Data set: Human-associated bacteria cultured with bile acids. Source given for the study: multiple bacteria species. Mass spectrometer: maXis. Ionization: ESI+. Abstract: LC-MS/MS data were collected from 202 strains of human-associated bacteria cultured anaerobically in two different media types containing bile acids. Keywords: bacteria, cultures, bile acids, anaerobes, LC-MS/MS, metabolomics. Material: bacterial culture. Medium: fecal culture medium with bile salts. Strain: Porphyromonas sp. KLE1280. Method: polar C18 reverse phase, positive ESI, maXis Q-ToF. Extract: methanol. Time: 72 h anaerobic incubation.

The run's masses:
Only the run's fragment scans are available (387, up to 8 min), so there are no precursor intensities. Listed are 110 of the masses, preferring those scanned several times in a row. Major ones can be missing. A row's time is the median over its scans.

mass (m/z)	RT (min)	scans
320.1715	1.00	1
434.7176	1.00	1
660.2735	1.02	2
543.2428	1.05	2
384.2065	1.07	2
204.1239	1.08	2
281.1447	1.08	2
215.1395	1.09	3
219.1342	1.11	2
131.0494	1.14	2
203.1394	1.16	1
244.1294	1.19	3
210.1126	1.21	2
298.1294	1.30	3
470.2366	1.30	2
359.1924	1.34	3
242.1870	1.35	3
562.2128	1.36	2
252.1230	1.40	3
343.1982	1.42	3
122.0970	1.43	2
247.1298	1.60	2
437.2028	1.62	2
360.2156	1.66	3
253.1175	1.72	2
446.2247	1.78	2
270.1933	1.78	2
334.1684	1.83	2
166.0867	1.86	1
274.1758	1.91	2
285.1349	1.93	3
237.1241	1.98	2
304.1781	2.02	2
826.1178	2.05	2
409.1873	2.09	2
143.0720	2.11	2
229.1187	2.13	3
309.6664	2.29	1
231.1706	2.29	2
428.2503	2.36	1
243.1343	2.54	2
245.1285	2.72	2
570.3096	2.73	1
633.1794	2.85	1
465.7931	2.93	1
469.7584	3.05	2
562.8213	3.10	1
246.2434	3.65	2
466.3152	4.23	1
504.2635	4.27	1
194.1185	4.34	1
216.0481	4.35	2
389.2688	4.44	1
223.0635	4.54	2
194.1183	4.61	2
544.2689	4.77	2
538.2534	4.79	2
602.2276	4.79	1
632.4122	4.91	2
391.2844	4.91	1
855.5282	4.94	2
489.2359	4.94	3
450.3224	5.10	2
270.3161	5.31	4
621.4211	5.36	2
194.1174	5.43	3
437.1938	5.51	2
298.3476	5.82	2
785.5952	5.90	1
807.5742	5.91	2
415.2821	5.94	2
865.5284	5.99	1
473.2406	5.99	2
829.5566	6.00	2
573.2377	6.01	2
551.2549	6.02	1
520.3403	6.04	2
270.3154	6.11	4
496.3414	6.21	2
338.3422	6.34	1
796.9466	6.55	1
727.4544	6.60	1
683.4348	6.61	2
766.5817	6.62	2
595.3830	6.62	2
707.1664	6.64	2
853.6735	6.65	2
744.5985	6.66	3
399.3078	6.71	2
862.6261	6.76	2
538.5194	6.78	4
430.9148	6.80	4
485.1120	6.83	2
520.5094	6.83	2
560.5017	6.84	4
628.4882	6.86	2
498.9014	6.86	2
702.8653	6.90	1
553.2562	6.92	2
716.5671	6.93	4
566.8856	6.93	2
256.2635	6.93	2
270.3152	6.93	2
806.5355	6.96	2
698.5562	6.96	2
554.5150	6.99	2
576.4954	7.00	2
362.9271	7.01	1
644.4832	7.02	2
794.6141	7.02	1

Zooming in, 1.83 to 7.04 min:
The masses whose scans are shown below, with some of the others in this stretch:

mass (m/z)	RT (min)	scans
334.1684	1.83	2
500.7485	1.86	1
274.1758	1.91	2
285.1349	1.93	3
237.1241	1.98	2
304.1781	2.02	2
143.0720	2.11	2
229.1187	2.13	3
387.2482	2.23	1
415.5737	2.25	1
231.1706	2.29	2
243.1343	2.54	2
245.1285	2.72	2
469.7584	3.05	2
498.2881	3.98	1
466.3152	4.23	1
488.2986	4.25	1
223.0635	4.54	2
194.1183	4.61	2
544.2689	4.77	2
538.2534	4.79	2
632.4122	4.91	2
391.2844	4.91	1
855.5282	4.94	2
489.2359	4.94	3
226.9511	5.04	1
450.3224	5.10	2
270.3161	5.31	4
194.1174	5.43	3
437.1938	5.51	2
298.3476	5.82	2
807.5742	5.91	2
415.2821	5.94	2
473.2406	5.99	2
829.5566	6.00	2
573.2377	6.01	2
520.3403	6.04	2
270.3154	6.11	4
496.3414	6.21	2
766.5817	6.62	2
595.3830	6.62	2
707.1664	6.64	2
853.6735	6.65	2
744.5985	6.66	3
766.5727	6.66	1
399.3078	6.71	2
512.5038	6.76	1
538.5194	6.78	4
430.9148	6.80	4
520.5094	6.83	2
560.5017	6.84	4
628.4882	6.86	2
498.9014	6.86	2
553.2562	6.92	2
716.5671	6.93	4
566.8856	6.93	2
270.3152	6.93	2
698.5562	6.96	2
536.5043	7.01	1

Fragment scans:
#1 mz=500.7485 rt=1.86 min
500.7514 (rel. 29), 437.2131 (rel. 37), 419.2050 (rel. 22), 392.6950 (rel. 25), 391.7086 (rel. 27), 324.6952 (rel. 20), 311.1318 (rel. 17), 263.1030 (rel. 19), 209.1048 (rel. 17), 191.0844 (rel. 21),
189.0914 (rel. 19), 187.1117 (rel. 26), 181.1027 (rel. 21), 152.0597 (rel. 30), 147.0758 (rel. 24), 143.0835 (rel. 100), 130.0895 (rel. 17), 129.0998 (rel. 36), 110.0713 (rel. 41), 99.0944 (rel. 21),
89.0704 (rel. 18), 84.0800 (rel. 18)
Fragments with one fitting formula: 147.0758 C5H11N2O3+, 110.0713 C5H8N3+, 89.0704 C3H9N2O+, 84.0800 C5H10N+.

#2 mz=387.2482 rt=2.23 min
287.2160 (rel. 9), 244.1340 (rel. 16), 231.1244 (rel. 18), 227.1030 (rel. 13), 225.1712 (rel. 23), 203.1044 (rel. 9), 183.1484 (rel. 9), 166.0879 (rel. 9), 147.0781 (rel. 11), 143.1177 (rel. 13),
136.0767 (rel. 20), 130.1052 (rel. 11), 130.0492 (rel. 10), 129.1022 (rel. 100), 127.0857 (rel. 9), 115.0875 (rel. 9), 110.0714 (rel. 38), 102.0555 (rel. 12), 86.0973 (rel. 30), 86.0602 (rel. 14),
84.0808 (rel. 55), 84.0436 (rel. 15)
Fragments with one fitting formula: 136.0767 C8H10NO+, 130.0492 C5H8NO3+, 115.0875 C5H11N2O+, 102.0555 C4H8NO2+, 86.0973 C5H12N+, 86.0602 C4H8NO+, 84.0808 C5H10N+.

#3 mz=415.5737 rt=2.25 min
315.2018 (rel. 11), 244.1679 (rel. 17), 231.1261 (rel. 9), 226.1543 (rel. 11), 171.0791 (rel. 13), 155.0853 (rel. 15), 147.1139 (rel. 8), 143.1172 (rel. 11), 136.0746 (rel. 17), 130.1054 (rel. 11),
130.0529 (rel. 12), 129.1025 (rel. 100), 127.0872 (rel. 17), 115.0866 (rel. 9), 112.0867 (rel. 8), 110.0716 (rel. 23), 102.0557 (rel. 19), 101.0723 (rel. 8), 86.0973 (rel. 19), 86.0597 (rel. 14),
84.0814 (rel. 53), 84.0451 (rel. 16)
Fragments with one fitting formula: 155.0853 C12H11+, 127.0872 C6H11N2O+, 115.0866 C5H11N2O+, 112.0867 C5H10N3+, 102.0557 C4H8NO2+, 86.0973 C5H12N+, 86.0597 C4H8NO+, 84.0814 C5H10N+, 84.0451 C4H6NO+.

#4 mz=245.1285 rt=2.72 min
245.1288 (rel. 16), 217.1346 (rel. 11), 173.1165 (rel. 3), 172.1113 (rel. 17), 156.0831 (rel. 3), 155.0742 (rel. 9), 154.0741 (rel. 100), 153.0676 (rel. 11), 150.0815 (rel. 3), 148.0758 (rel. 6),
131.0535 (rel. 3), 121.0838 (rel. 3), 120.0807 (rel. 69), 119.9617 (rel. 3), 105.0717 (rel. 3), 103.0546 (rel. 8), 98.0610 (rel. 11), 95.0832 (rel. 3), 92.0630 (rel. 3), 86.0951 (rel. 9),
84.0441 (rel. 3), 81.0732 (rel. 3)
Ion formula C14H17N2O2+; adduct and structure open. Likely class: Carboxylic acids and derivatives.
Fragment ions:
- 245.1288 = C14H17N2O2+ (precursor)
- 217.1346 = C13H17N2O+ loss of CO
- 154.0741 = C7H10N2O2+•
- 148.0758 = C9H10NO+ loss of C5H7NO
- 120.0807 = C8H10N+ loss of C6H7NO2
- 103.0546 = C8H7+ loss of C6H10N2O2
- 98.0610 = C5H8NO+ loss of C9H9NO

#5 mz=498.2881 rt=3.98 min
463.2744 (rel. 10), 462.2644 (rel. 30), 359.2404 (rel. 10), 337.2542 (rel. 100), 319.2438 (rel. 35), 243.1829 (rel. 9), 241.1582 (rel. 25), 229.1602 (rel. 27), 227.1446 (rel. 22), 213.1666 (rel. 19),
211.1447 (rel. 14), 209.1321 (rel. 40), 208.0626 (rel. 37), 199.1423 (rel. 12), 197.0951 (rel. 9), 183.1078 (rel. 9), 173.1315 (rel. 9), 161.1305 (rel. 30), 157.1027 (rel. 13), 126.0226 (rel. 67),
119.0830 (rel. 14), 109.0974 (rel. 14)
Ion formula C26H44NO6S+; adduct and structure open. Likely class: Steroids and steroid derivatives.
Fragment ions:
- 463.2744 = C26H41NO4S+•
- 359.2404 = C23H35OS+ loss of C3H9NO5
- 337.2542 = C24H33O+
- 319.2438 = C24H31+
- 241.1582 = C17H21O+
- 229.1602 = C16H21O+
- 227.1446 = C16H19O+
- 213.1666 = C13H25S+
- 209.1321 = C16H17+
- 126.0226 = C2H8NO3S+

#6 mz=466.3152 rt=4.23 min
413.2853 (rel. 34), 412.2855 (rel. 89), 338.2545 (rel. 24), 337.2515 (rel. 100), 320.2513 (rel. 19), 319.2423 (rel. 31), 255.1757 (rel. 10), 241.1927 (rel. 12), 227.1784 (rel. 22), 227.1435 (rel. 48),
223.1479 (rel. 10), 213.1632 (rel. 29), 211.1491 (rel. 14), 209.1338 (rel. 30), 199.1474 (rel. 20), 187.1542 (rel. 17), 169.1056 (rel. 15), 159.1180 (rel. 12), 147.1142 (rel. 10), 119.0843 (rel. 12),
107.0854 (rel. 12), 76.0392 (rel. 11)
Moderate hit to glycocholic acid, CC(CCC(O)=NCC(=O)O)C1CCC2C3C(O)CC4CC(O)CCC4(C)C3CC(O)C12C; C26H43NO6 as [M+H]+. The formula is firmer than the structure. Class: Lipids and lipid-like molecules / Steroids and steroid derivatives.
Fragment ions:
- 412.2855 = C26H38NO3+ loss of 3 H2O
- 337.2515 = C24H33O+
- 320.2513 = C24H32+•
- 319.2423 = C24H31+
- 227.1435 = C16H19O+
- 223.1479 = C17H19+
- 213.1632 = C16H21+
- 211.1491 = C16H19+
- 209.1338 = C16H17+
- 199.1474 = C15H19+
- 159.1180 = C12H15+
- 107.0854 = C8H11+

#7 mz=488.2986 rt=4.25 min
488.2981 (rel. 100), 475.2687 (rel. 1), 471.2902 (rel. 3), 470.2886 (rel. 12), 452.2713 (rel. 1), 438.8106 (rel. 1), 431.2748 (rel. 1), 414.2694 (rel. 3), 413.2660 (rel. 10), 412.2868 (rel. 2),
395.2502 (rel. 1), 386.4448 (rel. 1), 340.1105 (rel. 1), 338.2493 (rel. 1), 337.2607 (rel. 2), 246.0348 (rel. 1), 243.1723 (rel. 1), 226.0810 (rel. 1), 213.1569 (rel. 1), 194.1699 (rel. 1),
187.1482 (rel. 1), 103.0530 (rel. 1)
Elutes with scan 6, and together they fit one molecule, C26H43NO6, as [M+H]+ there and [M+Na]+ here. Likely glycocholic acid, CC(CCC(=O)NCC(=O)O)C1CCC2C3C(O)CC4CC(O)CCC4(C)C3CC(O)C12C or a close isomer (C26H43NO6, [M+Na]+). Likely class: Steroids and steroid derivatives.
Fragment ions:
- 488.2981 = C26H43NNaO6+ (precursor)
- 470.2886 = C26H41NNaO5+ loss of H2O
- 413.2660 = C24H38NaO4+ loss of C2H5NO2
- 412.2868 = C26H38NO3+
- 338.2493 = C23H32NO+
- 337.2607 = C17H37O6+ loss of C9H6NNa
- 243.1723 = C15H24NaO+
- 187.1482 = C14H19+
Ranked candidates for C26H43NO6 [M+Na]+:
- glycocholic acid, CC(CCC(=O)NCC(=O)O)C1CCC2C3C(O)CC4CC(O)CCC4(C)C3CC(O)C12C 0.37
- CC(CCC(=O)NCC(=O)O)C1CCC2C3CC(O)C4CC(O)CCC4(C)C3CC(O)C12C 0.11
- CC(CCC(=O)NCC(=O)O)C1CCC2C3(O)CCC4CC(O)CCC4(C)C3CC(O)C12C 0.05
- other 0.47

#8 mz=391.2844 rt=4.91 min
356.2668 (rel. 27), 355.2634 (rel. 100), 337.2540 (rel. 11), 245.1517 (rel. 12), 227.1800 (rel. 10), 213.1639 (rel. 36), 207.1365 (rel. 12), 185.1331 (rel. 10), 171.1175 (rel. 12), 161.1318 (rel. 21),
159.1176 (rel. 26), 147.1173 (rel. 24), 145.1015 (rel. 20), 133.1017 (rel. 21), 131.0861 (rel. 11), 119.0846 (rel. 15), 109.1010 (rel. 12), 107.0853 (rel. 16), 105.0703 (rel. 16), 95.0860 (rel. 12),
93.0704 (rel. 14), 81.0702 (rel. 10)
Level 2: cholic acid | C24H40O5 | [M+H-H2O]+ | CC(CCC(=O)O)C1CCC2C3C(O)CC4CC(O)CCC4(C)C3CC(O)C12C Alternative with the same formula: CC(CCC(=O)O)C1CCC2(O)C3C(O)CC4CC(O)CCC4(C)C3CCC12C. Class: Steroids and steroid derivatives.
Fragment ions:
- 355.2634 = C24H35O2+ loss of 2 H2O
- 337.2540 = C24H33O+ loss of 3 H2O
- 227.1800 = C17H23+ loss of C7H16O4
- 213.1639 = C16H21+ loss of C8H18O4
- 185.1331 = C14H17+
- 171.1175 = C13H15+
- 159.1176 = C12H15+
- 147.1173 = C11H15+
- 145.1015 = C11H13+
- 133.1017 = C10H13+
- 131.0861 = C10H11+
- 107.0853 = C8H11+
- 105.0703 = C8H9+

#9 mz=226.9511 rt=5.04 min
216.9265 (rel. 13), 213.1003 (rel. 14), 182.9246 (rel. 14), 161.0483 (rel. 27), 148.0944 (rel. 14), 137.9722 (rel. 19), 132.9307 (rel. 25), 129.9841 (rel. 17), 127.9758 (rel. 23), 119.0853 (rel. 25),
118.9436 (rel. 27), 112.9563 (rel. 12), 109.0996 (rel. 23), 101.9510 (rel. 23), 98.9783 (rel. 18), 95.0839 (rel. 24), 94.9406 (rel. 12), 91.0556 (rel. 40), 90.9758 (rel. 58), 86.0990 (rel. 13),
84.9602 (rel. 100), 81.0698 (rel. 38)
Not annotated.

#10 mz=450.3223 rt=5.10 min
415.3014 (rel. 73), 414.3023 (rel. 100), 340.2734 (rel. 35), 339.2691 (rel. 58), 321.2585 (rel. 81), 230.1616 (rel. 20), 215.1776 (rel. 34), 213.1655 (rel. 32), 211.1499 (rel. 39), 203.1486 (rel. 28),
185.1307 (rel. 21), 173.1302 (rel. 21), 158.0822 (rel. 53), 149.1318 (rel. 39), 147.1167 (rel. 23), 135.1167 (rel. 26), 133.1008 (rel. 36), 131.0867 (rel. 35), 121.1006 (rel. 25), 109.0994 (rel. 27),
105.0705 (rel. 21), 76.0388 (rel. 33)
[M+H]+ of C26H43NO5: glycodeoxycholic acid, CC(CCC(=O)NCC(=O)O)C1CCC2C3CCC4CC(O)CCC4(C)C3CC(O)C12C, or an isomer much like it. Likely class: Steroids and steroid derivatives.
Fragment ions:
- 414.3023 = C26H40NO3+ loss of 2 H2O
- 339.2691 = C24H35O+
- 321.2585 = C24H33+
- 213.1655 = C16H21+
- 158.0822 = C7H12NO3+
- 149.1318 = C11H17+
- 147.1167 = C11H15+
- 135.1167 = C10H15+
- 133.1008 = C10H13+
- 131.0867 = C10H11+
- 121.1006 = C9H13+
- 105.0705 = C8H9+
- 76.0388 = C2H6NO2+
Ranked candidates for C26H43NO5 [M+H]+:
- glycodeoxycholic acid, CC(CCC(=O)NCC(=O)O)C1CCC2C3CCC4CC(O)CCC4(C)C3CC(O)C12C 0.46
- Glycoursodeoxycholic acid, CC(CCC(=O)NCC(=O)O)C1CCC2C3C(O)CC4CC(O)CCC4(C)C3CCC12C 0.11
- Glycohyodeoxycholic acid, CC(CCC(=O)NCC(=O)O)C1CCC2C3CC(O)C4CC(O)CCC4(C)C3CCC12C 0.05
- other 0.38

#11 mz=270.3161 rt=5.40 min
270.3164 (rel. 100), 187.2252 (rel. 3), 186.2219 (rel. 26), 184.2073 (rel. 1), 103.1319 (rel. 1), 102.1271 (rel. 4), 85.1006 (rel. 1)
Ion formula C18H40N+; adduct and structure open. Likely class: Organonitrogen compounds.
Fragment ions:
- 270.3164 = C18H40N+ (precursor)
- 186.2219 = C12H28N+ loss of C6H12
- 184.2073 = C12H26N+ loss of C6H14
- 102.1271 = C6H16N+ loss of C12H24
- 85.1006 = C6H13+ loss of C12H27N

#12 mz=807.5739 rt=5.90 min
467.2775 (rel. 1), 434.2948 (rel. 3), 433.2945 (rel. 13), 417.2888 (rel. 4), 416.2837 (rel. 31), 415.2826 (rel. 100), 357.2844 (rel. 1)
Ion formula C48H80NaO8+; adduct and structure open. Likely class: Steroids and steroid derivatives.
Fragment ions:
- 415.2826 = C24H40NaO4+

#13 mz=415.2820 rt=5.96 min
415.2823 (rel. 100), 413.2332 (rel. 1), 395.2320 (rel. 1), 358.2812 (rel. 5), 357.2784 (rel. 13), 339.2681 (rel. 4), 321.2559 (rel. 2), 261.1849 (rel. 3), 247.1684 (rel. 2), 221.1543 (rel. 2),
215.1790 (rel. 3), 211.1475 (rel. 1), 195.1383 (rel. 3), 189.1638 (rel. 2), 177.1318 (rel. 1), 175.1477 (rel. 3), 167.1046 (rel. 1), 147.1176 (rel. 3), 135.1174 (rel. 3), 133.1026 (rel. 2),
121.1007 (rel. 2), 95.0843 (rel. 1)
[M+Na]+ of C24H40O4: ChenoDeoxyCholic acid, CC(CCC(=O)O)C1CCC2C3C(O)CC4CC(O)CCC4(C)C3CCC12C, or an isomer much like it. Likely class: Steroids and steroid derivatives.
Fragment ions:
- 415.2823 = C24H40NaO4+ (precursor)
- 261.1849 = C17H25O2+ loss of C7H15NaO2
- 221.1543 = C14H21O2+ loss of C10H19NaO2
- 215.1790 = C16H23+
- 211.1475 = C16H19+
- 195.1383 = C12H19O2+
- 189.1638 = C14H21+
- 175.1477 = C13H19+
- 167.1046 = C8H16NaO2+
- 147.1176 = C11H15+
- 135.1174 = C10H15+
- 121.1007 = C9H13+

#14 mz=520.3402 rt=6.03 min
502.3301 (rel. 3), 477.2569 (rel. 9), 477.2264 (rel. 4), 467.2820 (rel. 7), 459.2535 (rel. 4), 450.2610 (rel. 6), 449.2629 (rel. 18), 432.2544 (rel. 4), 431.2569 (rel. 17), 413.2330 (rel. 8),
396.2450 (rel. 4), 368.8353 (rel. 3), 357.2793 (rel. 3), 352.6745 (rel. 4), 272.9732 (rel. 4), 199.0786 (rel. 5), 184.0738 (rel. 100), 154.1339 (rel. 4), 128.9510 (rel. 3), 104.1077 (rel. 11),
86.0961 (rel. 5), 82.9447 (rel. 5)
Level 3: LPC 18:2 | C26H50NO7P | [M+H]+. The chain is known only by its carbons and double bonds.
Fragment ions:
- 450.2610 = C21H41NO7P+ loss of C5H10
- 431.2569 = C22H40O6P+ loss of C4H11NO
- 184.0738 = C5H15NO4P+
- 104.1077 = C5H14NO+
- 86.0961 = C5H12N+

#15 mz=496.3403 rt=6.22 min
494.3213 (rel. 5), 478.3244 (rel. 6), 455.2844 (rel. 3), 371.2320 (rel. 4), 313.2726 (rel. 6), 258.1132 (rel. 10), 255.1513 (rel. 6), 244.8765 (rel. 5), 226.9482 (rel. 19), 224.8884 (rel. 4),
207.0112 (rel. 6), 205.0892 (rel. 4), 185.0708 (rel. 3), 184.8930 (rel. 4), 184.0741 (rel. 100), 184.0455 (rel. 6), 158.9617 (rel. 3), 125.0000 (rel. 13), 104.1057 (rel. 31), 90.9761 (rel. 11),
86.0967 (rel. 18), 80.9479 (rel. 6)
Ion formula C24H51NO7P+; adduct and structure open. Likely class: Glycerophospholipids.
Fragment ions:
- 313.2726 = C19H37O3+ loss of C5H14NO4P
- 184.0741 = C5H15NO4P+
- 125.0000 = C2H6O4P+
- 86.0967 = C5H12N+

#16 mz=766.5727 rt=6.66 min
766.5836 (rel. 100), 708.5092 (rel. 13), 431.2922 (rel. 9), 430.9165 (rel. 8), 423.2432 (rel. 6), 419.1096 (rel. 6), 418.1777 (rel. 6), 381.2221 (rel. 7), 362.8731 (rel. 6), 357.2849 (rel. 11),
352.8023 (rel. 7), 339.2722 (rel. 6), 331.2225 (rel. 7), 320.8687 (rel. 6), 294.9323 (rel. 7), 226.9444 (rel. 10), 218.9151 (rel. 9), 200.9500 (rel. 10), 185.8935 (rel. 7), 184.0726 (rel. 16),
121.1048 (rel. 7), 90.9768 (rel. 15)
Level 3: PC O-36:5 | C44H80NO7P | [M+H]+.
Fragment ions:
- 766.5836 = C44H81NO7P+ (precursor)
- 708.5092 = C41H73O7P+•
- 431.2922 = C23H44O5P+
- 381.2221 = C28H29O+

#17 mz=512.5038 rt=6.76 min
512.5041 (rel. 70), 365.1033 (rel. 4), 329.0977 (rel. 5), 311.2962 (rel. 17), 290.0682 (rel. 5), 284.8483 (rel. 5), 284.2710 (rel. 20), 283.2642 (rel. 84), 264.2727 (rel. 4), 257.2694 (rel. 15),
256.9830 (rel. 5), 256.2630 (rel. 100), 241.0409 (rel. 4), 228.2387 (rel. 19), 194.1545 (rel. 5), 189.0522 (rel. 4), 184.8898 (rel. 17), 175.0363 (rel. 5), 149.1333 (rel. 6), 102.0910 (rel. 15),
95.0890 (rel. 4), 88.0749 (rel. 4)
Ion formula C32H66NO3+; adduct and structure open.
Fragment ions:
- 512.5041 = C32H66NO3+ (precursor)
- 311.2962 = C20H39O2+
- 283.2642 = C18H35O2+
- 256.2630 = C16H34NO+
- 194.1545 = C12H20NO+
- 149.1333 = C11H17+
- 102.0910 = C5H12NO+

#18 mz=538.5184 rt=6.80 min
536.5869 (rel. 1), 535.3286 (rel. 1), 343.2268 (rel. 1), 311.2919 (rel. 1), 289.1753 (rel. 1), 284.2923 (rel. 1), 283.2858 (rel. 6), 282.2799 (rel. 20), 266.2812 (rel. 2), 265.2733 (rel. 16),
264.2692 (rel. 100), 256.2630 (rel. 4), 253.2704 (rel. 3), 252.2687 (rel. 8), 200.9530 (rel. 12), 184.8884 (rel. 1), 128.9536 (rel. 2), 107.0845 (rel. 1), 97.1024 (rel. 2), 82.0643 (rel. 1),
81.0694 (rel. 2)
Lipid: Cer 18:1;O2/16:0 (C34H67NO3, [M+H]+). Double-bond positions are not determined.
Fragment ions:
- 282.2799 = C18H36NO+
- 264.2692 = C18H34N+
- 252.2687 = C17H34N+

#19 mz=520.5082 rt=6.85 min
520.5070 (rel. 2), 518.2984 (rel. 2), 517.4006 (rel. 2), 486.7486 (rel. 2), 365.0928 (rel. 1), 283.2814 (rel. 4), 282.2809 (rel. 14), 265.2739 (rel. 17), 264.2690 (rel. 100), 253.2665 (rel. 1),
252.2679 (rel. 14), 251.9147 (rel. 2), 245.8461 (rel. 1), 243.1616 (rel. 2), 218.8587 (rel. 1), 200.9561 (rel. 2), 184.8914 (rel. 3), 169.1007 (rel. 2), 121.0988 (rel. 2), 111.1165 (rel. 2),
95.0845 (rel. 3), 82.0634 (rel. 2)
Ion formula C34H66NO2+; adduct and structure open. Likely class: Sphingolipids.
Fragment ions:
- 520.5070 = C34H66NO2+ (precursor)
- 282.2809 = C18H36NO+
- 264.2690 = C18H34N+
- 252.2679 = C17H34N+

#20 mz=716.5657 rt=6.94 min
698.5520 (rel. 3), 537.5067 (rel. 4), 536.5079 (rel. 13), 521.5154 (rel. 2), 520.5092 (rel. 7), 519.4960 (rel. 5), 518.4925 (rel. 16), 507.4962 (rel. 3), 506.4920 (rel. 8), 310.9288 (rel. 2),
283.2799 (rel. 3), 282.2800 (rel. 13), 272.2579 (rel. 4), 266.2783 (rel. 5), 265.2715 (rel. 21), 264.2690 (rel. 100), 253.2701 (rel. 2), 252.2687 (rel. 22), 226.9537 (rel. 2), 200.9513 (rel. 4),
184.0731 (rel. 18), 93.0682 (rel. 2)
Likely formula C40H77NO9 ([M+H]+, ion C40H78NO9+). Likely class: Sphingolipids.
Fragment ions:
- 536.5079 = C34H66NO3+ loss of C6H12O6
- 520.5092 = C34H66NO2+ loss of C6H12O7
- 518.4925 = C34H64NO2+ loss of C6H14O7
- 506.4920 = C33H64NO2+
- 282.2800 = C18H36NO+
- 264.2690 = C18H34N+
- 252.2687 = C17H34N+

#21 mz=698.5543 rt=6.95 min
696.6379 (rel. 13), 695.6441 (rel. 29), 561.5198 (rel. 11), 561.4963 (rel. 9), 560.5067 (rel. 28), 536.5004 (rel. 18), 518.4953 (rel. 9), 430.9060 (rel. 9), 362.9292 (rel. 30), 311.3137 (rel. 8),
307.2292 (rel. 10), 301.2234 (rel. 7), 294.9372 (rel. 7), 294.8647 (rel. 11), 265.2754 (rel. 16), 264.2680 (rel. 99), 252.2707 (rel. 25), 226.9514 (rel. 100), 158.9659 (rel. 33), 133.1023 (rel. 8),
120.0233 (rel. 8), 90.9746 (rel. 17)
Comes out with scan 20, and together they fit one molecule, C40H77NO9, as [M+H]+ there and [M+H-H2O]+ here. Going by this scan only: hexosylceramide; HexCer 18:1;O2/16:1; C40H75NO8; [M+H]+. Double-bond positions are not determined.
Fragment ions:
- 560.5067 = C36H66NO3+ loss of C4H10O5
- 518.4953 = C34H64NO2+ loss of C6H12O6
- 307.2292 = C19H31O3+
- 264.2680 = C18H34N+
- 133.1023 = C10H13+

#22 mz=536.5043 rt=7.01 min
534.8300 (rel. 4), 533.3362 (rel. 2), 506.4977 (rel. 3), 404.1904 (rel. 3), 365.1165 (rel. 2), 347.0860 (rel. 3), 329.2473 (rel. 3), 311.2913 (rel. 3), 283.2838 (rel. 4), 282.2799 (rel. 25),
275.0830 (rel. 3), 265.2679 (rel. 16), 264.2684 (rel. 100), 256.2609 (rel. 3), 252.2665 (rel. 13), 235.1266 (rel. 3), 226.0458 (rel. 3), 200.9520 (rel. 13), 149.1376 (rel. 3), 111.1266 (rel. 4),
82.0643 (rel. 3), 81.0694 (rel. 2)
[M+H]+ of Cer 18:1;O2/16:1, C34H65NO3 (rule-based lipid annotation). Double-bond positions are not determined.
Fragment ions:
- 282.2799 = C18H36NO+
- 264.2684 = C18H34N+

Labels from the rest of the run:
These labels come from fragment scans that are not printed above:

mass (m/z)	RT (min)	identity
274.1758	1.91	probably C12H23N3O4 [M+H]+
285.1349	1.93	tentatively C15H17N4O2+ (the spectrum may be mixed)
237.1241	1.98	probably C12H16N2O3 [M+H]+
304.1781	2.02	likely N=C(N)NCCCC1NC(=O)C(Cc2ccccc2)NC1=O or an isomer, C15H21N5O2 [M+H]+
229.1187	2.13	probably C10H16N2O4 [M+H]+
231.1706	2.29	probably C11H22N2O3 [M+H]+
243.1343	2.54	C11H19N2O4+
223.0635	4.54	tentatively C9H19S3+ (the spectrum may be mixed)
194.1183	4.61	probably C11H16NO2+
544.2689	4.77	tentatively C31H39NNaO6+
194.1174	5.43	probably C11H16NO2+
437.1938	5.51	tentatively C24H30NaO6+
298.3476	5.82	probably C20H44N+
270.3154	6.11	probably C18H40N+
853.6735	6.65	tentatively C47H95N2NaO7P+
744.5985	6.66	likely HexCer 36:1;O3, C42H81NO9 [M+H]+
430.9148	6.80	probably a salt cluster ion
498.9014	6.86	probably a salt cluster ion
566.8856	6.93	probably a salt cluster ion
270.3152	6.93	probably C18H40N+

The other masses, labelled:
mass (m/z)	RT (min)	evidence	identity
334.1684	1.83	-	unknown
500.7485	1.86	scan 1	unknown
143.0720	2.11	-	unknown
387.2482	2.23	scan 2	unknown
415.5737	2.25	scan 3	unknown
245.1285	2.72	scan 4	C14H17N2O2+
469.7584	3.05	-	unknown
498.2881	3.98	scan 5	C26H44NO6S+
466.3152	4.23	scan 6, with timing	probably [M+H]+ of the molecule that gives 488.2986 (likely glycocholic acid or an isomer)
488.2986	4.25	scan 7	likely glycocholic acid or an isomer, C26H43NO6 [M+Na]+
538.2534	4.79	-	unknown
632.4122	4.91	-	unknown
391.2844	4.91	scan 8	putatively cholic acid or an isomer, C24H40O5 [M+H-H2O]+
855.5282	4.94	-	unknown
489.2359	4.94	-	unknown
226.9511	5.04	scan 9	unknown
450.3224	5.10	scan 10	glycodeoxycholic acid or an isomer, C26H43NO5 [M+H]+
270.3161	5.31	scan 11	C18H40N+
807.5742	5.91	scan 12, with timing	probably [2M+Na]+ of the molecule that gives 415.2821 (ChenoDeoxyCholic acid or an isomer)
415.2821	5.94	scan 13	ChenoDeoxyCholic acid or an isomer, C24H40O4 [M+Na]+
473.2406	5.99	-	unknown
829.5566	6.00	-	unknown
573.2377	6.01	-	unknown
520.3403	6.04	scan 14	LPC 18:2, C26H50NO7P [M+H]+
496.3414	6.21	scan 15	C24H51NO7P+
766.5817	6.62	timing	probably [M+Na]+ of the molecule that gives 744.5985 (likely HexCer 36:1;O3)
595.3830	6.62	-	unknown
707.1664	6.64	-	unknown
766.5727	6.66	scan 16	PC O-36:5, C44H80NO7P [M+H]+
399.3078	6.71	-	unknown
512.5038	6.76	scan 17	C32H66NO3+
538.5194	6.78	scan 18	Cer 18:1;O2/16:0, C34H67NO3 [M+H]+
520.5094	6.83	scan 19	C34H66NO2+
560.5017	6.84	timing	probably [M+Na]+ of the molecule that gives 538.5194 (Cer 18:1;O2/16:0)
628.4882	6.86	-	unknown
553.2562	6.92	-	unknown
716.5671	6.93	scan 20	probably C40H77NO9 [M+H]+
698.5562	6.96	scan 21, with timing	HexCer 18:1;O2/16:1, C40H75NO8 [M+H]+, though it may just be [M+H-H2O]+ of the molecule that gives 716.5671 (C40H77NO9)
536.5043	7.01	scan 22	Cer 18:1;O2/16:1, C34H65NO3 [M+H]+

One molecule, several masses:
- At 4.25 min, 2 masses probably come from one molecule, likely glycocholic acid or an isomer (C26H43NO6): 488.2986 [M+Na]+ and 466.3152 [M+H]+.
- At 5.94 min, 2 masses probably come from one molecule, ChenoDeoxyCholic acid or an isomer (C24H40O4): 415.2821 [M+Na]+ and 807.5742 [2M+Na]+.
- At 6.66 min, 2 masses probably come from one molecule, likely HexCer 36:1;O3 (C42H81NO9): 744.5985 [M+H]+ and 766.5817 [M+Na]+.
- At 6.78 min, 2 masses probably come from one molecule, Cer 18:1;O2/16:0 (C34H67NO3): 538.5194 [M+H]+ and 560.5017 [M+Na]+.